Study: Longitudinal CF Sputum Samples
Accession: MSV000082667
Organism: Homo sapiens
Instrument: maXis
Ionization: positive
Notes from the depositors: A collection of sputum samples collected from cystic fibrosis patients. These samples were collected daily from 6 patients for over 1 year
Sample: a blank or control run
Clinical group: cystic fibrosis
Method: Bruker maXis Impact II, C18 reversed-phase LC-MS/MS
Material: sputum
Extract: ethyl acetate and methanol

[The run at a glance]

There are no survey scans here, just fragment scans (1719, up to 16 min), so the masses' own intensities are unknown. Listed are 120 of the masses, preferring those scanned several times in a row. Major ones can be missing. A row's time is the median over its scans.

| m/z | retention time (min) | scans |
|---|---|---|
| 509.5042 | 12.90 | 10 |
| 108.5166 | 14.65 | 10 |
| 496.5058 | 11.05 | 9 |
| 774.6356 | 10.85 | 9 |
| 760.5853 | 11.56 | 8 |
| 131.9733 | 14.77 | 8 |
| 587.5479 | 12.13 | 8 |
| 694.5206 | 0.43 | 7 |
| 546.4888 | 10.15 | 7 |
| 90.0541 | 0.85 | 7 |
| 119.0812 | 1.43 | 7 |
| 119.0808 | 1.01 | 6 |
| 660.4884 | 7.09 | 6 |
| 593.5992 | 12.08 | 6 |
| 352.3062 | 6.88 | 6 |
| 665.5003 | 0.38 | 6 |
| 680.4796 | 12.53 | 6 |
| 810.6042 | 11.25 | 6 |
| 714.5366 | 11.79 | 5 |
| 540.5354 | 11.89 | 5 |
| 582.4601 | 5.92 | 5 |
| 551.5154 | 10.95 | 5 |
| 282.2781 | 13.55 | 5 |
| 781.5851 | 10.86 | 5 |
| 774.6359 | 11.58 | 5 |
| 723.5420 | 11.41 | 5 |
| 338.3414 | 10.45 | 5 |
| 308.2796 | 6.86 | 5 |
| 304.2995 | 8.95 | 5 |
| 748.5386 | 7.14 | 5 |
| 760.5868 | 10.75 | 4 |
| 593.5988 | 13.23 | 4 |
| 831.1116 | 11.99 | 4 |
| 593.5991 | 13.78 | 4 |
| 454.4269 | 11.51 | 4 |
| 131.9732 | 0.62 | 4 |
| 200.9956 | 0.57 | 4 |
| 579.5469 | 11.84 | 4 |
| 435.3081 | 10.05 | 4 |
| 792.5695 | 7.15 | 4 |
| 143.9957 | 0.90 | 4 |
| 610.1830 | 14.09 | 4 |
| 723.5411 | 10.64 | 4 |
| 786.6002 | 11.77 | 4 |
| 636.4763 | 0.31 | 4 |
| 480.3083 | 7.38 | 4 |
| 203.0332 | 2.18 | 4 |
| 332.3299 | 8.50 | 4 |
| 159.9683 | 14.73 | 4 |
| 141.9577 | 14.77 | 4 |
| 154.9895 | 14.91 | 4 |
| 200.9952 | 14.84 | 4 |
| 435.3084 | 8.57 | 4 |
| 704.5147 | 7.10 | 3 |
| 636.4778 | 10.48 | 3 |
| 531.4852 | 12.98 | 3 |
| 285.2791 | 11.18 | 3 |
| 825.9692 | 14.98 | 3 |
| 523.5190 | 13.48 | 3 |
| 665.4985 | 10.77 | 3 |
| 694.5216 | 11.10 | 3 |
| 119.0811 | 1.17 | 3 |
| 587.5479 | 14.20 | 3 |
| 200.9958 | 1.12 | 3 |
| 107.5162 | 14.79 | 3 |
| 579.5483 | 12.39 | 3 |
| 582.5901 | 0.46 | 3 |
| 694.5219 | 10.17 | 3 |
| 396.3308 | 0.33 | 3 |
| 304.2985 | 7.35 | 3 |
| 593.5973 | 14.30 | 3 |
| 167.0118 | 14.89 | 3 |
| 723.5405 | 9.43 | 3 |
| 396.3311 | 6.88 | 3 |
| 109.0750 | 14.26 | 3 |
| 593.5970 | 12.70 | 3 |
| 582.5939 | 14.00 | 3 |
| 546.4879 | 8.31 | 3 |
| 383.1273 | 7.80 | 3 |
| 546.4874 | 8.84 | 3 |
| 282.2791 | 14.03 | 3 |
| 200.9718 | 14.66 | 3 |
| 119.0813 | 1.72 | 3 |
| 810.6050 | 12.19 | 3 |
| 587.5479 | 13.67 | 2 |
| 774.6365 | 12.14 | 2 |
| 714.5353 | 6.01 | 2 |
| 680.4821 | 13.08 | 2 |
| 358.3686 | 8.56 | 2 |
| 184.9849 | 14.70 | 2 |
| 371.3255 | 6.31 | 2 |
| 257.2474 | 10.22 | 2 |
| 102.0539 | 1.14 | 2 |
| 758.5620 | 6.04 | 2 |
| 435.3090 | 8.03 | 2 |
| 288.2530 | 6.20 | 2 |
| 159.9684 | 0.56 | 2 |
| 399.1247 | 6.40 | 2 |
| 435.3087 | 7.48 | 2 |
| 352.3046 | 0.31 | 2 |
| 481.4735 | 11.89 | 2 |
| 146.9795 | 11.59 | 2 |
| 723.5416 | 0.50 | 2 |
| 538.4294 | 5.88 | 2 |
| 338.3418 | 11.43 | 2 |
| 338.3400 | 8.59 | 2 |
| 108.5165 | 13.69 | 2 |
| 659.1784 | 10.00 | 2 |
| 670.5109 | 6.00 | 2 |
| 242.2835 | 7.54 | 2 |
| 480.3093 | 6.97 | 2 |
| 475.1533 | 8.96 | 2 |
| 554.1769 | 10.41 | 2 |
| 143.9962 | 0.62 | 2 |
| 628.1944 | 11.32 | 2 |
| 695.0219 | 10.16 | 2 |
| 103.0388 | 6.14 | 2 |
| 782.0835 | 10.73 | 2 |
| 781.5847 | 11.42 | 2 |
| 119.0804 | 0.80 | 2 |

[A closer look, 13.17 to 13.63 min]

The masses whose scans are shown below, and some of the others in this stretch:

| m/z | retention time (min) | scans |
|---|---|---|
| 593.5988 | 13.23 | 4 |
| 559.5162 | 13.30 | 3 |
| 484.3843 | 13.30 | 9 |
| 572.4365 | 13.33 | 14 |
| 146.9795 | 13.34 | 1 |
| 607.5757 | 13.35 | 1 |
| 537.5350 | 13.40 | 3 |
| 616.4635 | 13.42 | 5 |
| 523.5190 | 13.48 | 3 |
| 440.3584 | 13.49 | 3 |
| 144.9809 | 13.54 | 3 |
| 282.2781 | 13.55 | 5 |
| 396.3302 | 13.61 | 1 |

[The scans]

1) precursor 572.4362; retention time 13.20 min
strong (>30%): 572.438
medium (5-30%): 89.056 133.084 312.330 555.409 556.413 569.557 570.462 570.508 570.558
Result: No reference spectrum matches. No formula scored well. Neutral losses: NH3 to 555.409.

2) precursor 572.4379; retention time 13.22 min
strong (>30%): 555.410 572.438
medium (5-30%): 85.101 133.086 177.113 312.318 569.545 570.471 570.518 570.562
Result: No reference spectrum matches. No formula scored well. Neutral losses: NH3 to 555.410. By mass alone: 85.101 C6H13+.

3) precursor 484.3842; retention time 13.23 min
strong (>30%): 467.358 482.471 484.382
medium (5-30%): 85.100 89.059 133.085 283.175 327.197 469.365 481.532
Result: Ion formula probably C24H54NO8+. The call may need more than this one scan.

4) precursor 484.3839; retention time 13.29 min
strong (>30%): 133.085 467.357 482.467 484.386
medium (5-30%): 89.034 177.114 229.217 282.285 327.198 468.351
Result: Ion formula probably C24H54NO8+.

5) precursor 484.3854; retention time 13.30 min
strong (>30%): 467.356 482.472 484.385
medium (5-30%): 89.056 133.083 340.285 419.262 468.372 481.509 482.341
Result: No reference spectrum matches. No formula scored well. Neutral losses: NH3 to 467.356.

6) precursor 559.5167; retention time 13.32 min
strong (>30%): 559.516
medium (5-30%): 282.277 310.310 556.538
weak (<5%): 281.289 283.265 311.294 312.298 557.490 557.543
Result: Ion formula C34H68N2NaO2+; adduct and structure open. Class: Fatty Acyls. This ion alone may not settle the call.

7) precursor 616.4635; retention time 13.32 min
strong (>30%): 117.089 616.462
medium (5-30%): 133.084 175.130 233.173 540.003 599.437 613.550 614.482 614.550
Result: Fragment formulas: 599.437 C30H63O11+, 233.173 C12H25O4+. Ion formula probably C30H66NO11+.

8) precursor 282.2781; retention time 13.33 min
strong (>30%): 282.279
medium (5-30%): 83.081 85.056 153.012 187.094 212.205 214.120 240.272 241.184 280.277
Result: Ion formula probably C18H36NO+. A better scan would help confirm this.

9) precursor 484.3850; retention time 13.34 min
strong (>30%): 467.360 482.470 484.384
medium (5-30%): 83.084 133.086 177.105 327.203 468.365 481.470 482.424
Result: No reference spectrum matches. No formula scored well. Neutral losses: NH3 to 467.360. By mass alone: 83.084 C6H11+.

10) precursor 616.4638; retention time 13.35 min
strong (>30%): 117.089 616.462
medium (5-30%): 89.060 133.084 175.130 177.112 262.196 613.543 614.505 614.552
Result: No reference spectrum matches. No formula scored well. By mass alone: 89.060 C4H9O2+. Commonly read as 89.060 (polyethylene glycol unit), though other structures fit.

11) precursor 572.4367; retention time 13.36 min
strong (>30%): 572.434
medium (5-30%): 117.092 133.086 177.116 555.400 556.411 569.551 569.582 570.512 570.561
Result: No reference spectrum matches. No formula scored well. By mass alone: 117.092 C6H13O2+.

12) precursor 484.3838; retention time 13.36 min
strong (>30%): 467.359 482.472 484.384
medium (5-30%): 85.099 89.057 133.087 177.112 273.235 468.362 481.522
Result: Ion formula probably C24H54NO8+. The call may need more than this one scan.
Possible structures for C24H50O8 [M+NH4]+ (probability): CCCCCCCCCCC(O)COCCOCCOCCOCCOCCOCCO: 0.26 | none of these: 0.74

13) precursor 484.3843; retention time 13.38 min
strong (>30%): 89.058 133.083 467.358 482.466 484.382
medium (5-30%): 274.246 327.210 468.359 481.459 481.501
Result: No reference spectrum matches. No formula scored well. Neutral losses: NH3 to 467.358. By mass alone: 89.058 C4H9O2+. Commonly read as 89.058 (polyethylene glycol unit), though other structures fit.

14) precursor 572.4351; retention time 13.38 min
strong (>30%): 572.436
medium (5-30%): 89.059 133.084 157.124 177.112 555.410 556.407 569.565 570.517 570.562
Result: Ion formula probably C28H62NO10+. The call may need more than this one scan.

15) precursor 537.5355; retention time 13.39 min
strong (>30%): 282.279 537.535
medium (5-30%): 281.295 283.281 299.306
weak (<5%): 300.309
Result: Tentatively N-[2-(hexadecanoylamino)ethyl]hexadecanamide, CCCCCCCCCCCCCCCC(=O)NCCNC(=O)CCCCCCCCCCCCCCC or a related isomer (C34H68N2O2, [M+H]+). Class: Fatty Acyls.
Possible structures for C34H68N2O2 [M+H]+ (probability): N-[2-(hexadecanoylamino)ethyl]hexadecanamide, CCCCCCCCCCCCCCCC(=O)NCCNC(=O)CCCCCCCCCCCCCCC: 0.40 | none of these: 0.60

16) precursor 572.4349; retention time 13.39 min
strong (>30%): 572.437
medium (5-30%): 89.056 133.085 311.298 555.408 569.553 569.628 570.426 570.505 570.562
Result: Assigned ions: 555.408 C28H59O10+, 133.085 C6H13O3+. Ion formula probably C28H62NO10+.

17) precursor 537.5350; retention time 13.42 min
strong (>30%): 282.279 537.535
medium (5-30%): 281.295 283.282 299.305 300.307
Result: Assigned product ions: 299.305 C18H39N2O+, 282.279 C18H36NO+, 281.295 C18H37N2+. Tentatively N-[2-(hexadecanoylamino)ethyl]hexadecanamide, CCCCCCCCCCCCCCCC(=O)NCCNC(=O)CCCCCCCCCCCCCCC or a related isomer (C34H68N2O2, [M+H]+). Class: Fatty Acyls.
Possible structures for C34H68N2O2 [M+H]+ (probability): N-[2-(hexadecanoylamino)ethyl]hexadecanamide, CCCCCCCCCCCCCCCC(=O)NCCNC(=O)CCCCCCCCCCCCCCC: 0.40 | none of these: 0.60

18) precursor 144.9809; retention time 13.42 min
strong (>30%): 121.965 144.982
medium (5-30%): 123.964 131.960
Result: Reads as inorganic or metal-containing ion.

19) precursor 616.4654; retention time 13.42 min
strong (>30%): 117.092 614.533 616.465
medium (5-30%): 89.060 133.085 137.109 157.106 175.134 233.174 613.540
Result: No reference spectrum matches. No formula scored well. By mass alone: 117.092 C6H13O2+, 89.060 C4H9O2+. Commonly read as 89.060 (polyethylene glycol unit), though other structures fit.

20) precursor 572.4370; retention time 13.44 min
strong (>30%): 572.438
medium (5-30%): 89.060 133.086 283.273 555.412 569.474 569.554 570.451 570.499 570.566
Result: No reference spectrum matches. No formula scored well. Neutral losses: NH3 to 555.412. By mass alone: 89.060 C4H9O2+. Commonly read as 89.060 (polyethylene glycol unit), though other structures fit.

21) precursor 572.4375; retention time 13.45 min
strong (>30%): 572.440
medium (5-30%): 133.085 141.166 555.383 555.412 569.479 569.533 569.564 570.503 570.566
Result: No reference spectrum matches. No formula scored well. Neutral losses: NH3 to 555.412.

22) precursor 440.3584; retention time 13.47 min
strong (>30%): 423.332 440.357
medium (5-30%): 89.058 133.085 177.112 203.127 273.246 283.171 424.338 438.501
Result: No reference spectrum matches. No formula scored well. Neutral losses: NH3 to 423.332. By mass alone: 89.058 C4H9O2+. Commonly read as 89.058 (polyethylene glycol unit), though other structures fit.

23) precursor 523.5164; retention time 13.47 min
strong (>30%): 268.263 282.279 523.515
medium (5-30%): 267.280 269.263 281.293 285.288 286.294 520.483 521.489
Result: C33H67N2O2+; most likely C33H66N2O2 as [M+H]+. No structure assigned. Class: Fatty Acyls.
Possible structures for C33H66N2O2 [M+H]+ (probability): N-[(hexadecanoylamino)methyl]hexadecanamide, CCCCCCCCCCCCCCCC(=O)NCNC(=O)CCCCCCCCCCCCCCC: 0.11 | CCCCCCCCCCCCCCCC(=O)NCCNC(=O)CCCCCCCCCCCCCC (in silico): 0.07 | N-[3-(pentadecanoylamino)propyl]pentadecanamide, CCCCCCCCCCCCCCC(=O)NCCCNC(=O)CCCCCCCCCCCCCC: 0.04 | none of these: 0.78

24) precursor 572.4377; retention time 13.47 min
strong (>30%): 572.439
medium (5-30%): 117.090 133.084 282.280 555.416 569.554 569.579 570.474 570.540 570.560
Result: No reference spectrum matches. No formula scored well.

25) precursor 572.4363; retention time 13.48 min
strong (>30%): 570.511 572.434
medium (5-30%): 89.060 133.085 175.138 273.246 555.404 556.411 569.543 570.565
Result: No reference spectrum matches. No formula scored well. By mass alone: 89.060 C4H9O2+. Commonly read as 89.060 (polyethylene glycol unit), though other structures fit.

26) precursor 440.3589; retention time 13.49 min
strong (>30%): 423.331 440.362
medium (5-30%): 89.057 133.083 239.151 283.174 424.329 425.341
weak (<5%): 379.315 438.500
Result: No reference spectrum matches. No formula scored well. Neutral losses: NH3 to 423.331.

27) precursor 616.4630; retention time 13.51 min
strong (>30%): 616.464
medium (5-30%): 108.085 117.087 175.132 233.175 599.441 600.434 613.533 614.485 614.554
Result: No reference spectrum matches. No formula scored well.

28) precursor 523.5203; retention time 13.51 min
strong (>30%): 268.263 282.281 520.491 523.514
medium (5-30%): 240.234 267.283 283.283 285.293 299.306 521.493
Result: Ion formula C33H67N2O2+; adduct and structure open. A better scan would help confirm this.

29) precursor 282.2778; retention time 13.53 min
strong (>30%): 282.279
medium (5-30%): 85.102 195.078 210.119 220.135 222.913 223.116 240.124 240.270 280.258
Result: Ion formula probably C18H36NO+.

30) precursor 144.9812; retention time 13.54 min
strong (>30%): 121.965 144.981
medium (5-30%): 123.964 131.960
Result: Reads as inorganic or metal-containing ion.

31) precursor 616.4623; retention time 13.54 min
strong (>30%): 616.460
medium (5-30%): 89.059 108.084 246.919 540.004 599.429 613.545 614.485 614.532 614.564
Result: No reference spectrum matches. No formula scored well. By mass alone: 89.059 C4H9O2+. Commonly read as 89.059 (polyethylene glycol unit), though other structures fit.

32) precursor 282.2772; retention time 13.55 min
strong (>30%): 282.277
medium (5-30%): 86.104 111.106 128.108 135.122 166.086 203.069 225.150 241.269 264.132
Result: Ion formula C18H36NO+; adduct and structure open. A better scan would help confirm this.

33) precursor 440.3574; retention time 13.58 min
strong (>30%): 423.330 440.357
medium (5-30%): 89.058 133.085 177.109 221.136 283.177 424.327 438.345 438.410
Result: Ion formula probably C22H50NO7+. The call may need more than this one scan.

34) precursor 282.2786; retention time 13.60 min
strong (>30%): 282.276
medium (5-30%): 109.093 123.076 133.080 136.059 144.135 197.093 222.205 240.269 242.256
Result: Ion formula probably C18H36NO+. Possibly formed in the source.

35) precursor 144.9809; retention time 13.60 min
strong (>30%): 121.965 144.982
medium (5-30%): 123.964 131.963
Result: Reads as inorganic or metal-containing ion.

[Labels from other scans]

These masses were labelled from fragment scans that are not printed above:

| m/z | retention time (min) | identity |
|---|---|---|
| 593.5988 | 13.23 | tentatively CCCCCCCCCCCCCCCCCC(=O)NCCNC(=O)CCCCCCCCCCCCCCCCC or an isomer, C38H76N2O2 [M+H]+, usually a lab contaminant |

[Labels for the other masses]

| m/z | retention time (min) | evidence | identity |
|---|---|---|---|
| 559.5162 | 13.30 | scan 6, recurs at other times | probably C34H68N2NaO2+ (perhaps background, or a peak's tail) |
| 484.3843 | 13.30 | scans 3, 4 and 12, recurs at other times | tentatively C24H54NO8+ (perhaps background, or a peak's tail) |
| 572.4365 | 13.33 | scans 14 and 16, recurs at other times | tentatively C28H62NO10+ (perhaps background, or a peak's tail) |
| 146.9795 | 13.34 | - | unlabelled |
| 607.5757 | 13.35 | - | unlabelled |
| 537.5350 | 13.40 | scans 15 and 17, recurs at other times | tentatively N-[2-(hexadecanoylamino)ethyl]hexadecanamide or an isomer, C34H68N2O2 [M+H]+, usually a lab contaminant (perhaps background, or a peak's tail) |
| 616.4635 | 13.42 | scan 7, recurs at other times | tentatively C30H66NO11+ (perhaps background, or a peak's tail) |
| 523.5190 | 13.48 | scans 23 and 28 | probably C33H66N2O2 [M+H]+ |
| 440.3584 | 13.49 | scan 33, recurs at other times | tentatively C22H50NO7+ (perhaps background, or a peak's tail) |
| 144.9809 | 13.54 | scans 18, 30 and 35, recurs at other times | probably an inorganic or metal-containing ion (perhaps background, or a peak's tail) |
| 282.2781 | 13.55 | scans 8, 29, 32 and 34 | tentatively C18H36NO+ |
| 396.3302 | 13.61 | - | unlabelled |